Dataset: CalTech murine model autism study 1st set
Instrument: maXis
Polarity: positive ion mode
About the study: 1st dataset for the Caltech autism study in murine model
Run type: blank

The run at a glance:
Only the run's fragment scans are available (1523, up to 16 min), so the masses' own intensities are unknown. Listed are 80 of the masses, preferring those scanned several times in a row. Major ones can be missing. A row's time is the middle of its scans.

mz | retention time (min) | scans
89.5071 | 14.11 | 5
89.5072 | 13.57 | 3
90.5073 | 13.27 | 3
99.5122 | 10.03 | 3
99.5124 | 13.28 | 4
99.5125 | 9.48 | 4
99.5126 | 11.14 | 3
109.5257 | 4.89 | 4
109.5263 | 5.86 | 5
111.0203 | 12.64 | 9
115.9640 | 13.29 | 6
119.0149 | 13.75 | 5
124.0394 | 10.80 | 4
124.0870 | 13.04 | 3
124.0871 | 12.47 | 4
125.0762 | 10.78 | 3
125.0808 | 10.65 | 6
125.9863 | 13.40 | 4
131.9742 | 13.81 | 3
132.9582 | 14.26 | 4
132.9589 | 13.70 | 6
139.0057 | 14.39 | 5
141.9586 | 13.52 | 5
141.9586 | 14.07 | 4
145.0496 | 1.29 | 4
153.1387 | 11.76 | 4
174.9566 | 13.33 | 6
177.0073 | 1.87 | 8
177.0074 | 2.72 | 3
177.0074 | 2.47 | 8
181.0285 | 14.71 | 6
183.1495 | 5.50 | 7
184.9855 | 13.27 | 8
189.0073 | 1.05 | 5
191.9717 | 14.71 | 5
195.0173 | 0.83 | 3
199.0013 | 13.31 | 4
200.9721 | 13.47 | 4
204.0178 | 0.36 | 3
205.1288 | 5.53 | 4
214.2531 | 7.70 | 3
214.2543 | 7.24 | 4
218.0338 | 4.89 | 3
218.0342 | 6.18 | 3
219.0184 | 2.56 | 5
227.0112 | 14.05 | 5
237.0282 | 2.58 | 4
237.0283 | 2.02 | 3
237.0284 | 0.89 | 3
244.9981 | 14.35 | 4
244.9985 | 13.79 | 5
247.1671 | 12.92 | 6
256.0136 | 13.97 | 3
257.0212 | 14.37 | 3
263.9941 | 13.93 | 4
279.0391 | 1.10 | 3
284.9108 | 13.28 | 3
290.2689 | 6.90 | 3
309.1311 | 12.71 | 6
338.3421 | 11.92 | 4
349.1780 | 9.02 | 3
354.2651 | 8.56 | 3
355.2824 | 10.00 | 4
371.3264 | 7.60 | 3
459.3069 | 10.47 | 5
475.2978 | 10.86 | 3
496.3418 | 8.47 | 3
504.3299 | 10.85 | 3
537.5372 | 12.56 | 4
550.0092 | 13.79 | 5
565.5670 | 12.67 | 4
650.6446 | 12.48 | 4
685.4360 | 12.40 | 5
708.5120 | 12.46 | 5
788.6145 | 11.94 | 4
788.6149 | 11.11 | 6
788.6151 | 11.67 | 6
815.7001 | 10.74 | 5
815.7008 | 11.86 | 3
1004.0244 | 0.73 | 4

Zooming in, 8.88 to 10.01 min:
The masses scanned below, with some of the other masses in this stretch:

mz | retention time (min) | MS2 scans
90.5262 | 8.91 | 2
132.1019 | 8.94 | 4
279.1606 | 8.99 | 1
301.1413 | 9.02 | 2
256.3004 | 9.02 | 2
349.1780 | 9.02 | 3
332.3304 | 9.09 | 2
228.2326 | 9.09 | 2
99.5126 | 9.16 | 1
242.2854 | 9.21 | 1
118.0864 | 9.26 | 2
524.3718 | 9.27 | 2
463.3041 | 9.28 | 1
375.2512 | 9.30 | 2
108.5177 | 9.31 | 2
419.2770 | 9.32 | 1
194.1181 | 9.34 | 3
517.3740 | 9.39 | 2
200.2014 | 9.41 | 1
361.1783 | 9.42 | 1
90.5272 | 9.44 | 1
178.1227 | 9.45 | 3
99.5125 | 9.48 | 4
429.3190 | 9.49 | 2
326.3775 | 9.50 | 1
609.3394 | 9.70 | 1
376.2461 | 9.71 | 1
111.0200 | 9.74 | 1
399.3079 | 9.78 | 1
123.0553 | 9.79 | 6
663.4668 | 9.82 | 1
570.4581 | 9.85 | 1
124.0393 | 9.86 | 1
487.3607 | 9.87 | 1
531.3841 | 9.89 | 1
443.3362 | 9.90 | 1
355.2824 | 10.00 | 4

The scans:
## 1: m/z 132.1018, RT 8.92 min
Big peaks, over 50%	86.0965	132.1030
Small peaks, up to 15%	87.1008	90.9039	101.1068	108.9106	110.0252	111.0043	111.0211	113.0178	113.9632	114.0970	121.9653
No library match. Candidate ion formulas, none certain: C6H14NO2+ 0.11. Neutral losses: CH2O2 to 86.0965.

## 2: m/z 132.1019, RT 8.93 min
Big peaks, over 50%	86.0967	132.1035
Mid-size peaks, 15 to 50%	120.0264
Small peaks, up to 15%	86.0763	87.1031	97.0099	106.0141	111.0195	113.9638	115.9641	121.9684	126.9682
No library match. Candidate ion formulas, none certain: C6H14NO2+ 0.26. Neutral losses: CH2O2 to 86.0967.

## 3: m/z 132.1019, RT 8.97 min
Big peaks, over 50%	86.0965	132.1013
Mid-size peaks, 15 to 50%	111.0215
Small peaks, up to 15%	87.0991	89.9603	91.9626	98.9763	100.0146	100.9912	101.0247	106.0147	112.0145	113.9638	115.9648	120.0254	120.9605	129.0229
C6H14NO2+; most likely C6H13NO2 as [M+H]+. No structure assigned. Estimated probability 0.93. Likely class: Carboxylic acids and derivatives. This scan alone may not settle the call.
Ranked candidates for C6H13NO2 [M+H]+: Leucine, CC(C)CC(N)C(=O)O 0.45; Isoleucine, CCC(C)C(N)C(=O)O 0.09; something else 0.46
Peak formulas, by exact mass: 86.0965 C5H12N+; 132.1013 precursor

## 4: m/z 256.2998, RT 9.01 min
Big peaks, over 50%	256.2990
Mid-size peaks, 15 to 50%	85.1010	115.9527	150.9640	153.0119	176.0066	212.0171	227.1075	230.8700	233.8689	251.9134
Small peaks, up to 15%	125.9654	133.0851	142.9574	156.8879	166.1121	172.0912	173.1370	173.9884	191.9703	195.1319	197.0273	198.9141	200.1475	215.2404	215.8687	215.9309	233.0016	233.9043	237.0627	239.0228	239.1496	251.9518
Ion formula probably C17H38N+. Some main peaks are unassigned, so the spectrum may be mixed.

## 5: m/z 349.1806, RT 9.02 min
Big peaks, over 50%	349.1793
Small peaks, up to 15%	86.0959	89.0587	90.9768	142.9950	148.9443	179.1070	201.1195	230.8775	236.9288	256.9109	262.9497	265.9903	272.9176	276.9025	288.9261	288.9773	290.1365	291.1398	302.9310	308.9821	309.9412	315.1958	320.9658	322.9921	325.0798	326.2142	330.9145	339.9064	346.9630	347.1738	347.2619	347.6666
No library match. No formula scored well.

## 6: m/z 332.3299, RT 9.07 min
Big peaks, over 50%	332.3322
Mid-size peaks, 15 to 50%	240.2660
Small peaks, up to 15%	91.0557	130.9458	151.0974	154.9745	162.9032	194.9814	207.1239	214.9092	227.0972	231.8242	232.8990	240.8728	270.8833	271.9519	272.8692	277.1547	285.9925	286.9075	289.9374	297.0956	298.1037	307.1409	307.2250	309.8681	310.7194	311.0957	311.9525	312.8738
Tentatively Benzyl-dimethyl-tetradecylammonium, CCCCCCCCCCCCCC[N+](C)(C)Cc1ccccc1 or a related isomer (C23H42N, [M]+).

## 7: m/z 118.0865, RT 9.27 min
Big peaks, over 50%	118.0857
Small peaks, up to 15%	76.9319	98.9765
Ion formula probably C5H12NO2+. This scan alone may not settle the call.

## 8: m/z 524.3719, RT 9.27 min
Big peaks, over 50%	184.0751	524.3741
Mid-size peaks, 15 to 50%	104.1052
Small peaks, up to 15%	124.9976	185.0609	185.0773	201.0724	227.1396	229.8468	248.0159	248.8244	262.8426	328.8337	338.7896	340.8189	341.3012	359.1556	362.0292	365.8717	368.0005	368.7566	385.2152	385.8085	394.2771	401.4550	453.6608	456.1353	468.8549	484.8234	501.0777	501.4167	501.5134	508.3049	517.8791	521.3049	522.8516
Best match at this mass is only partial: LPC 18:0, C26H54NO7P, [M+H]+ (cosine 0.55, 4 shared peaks). No formula scored well.

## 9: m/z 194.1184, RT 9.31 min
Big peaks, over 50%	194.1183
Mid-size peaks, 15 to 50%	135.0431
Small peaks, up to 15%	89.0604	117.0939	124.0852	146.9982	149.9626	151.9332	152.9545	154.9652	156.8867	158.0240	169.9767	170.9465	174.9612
Ion formula probably C11H16NO2+. This scan alone may not settle the call.

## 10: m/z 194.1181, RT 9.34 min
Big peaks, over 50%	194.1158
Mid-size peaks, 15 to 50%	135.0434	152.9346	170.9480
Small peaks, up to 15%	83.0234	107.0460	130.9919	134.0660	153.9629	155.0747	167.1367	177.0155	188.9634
Ion formula probably C11H16NO2+. This scan alone may not settle the call.

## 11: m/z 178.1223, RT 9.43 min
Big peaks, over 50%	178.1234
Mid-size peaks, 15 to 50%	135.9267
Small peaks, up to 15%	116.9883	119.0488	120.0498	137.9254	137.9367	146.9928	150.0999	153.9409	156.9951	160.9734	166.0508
The ion is C11H16NO+. This scan alone may not settle the call.

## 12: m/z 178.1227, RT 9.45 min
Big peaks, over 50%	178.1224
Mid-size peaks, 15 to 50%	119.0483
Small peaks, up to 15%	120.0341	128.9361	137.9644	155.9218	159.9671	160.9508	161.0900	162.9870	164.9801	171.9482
Ion formula probably C11H16NO+.

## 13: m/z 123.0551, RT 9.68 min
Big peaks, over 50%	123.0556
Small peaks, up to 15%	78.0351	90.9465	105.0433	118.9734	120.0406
C6H7N2O+; most likely C6H6N2O as [M+H]+. No structure assigned.

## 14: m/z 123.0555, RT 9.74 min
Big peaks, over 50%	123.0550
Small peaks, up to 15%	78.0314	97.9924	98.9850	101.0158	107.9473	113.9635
Ion formula probably C6H7N2O+.

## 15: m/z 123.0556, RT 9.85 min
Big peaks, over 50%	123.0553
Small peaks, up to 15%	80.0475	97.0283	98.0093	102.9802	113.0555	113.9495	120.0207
Ion formula probably C6H7N2O+. This scan alone may not settle the call.

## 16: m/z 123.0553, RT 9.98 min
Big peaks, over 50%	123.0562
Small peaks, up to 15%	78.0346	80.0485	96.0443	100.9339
C6H7N2O+; most likely C6H6N2O as [M+H]+. No structure assigned. Estimated probability 0.98.
Ranked candidates for C6H6N2O [M+H]+: Nicotinamide, NC(=O)c1cccnc1 0.32; Isonicotinamide, NC(=O)c1ccncc1 0.15; something else 0.53
Peak formulas, by exact mass: 78.0346 C5H4N+; 80.0485 C5H6N+; 96.0443 C5H6NO+; 123.0562 precursor

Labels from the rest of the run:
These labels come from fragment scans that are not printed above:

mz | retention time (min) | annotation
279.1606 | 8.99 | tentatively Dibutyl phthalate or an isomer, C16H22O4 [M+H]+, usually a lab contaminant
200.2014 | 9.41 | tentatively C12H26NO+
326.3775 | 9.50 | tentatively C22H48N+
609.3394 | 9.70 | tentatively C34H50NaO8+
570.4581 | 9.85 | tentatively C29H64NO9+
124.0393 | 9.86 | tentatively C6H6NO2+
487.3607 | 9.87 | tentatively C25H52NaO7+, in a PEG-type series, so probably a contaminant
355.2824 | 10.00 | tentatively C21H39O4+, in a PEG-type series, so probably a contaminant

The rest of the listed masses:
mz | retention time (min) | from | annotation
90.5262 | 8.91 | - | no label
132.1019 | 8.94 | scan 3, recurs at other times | probably C6H13NO2 [M+H]+ (perhaps background, or a peak's tail)
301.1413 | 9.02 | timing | probably [M+Na]+ of the molecule that gives 279.1606 (tentatively Dibutyl phthalate or an isomer), usually a lab contaminant
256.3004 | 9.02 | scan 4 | tentatively C17H38N+ (the spectrum may be mixed)
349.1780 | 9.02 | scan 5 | no label
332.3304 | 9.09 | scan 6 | tentatively Benzyl-dimethyl-tetradecylammonium or an isomer, C23H42N [M]+, usually a lab contaminant
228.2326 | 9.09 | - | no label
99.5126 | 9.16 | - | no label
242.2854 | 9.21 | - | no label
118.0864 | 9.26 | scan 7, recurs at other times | tentatively C5H12NO2+ (perhaps background, or a peak's tail)
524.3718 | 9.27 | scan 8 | no label
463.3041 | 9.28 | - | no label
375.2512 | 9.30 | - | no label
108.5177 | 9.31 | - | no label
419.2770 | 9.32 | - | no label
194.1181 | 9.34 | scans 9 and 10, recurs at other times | tentatively C11H16NO2+ (perhaps background, or a peak's tail)
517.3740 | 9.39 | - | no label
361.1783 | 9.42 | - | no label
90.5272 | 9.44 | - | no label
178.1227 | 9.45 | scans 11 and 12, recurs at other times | probably C11H16NO+ (perhaps background, or a peak's tail)
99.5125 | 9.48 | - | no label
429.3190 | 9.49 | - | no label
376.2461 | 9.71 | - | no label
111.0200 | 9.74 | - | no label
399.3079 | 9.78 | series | likely a PEG-type polymer or detergent, one of a series with steps of C2H4O
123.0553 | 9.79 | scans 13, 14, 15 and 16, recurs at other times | probably C6H6N2O [M+H]+ (perhaps background, or a peak's tail)
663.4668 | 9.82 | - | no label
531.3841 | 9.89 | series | likely a PEG-type polymer or detergent, one of a series with steps of C2H4O
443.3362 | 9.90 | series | likely a PEG-type polymer or detergent, one of a series with steps of C2H4O

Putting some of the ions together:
- At 8.99 min, 2 masses probably come from one molecule, tentatively Dibutyl phthalate or an isomer (C16H22O4), usually a lab contaminant: 279.1606 [M+H]+ and 301.1413 [M+Na]+.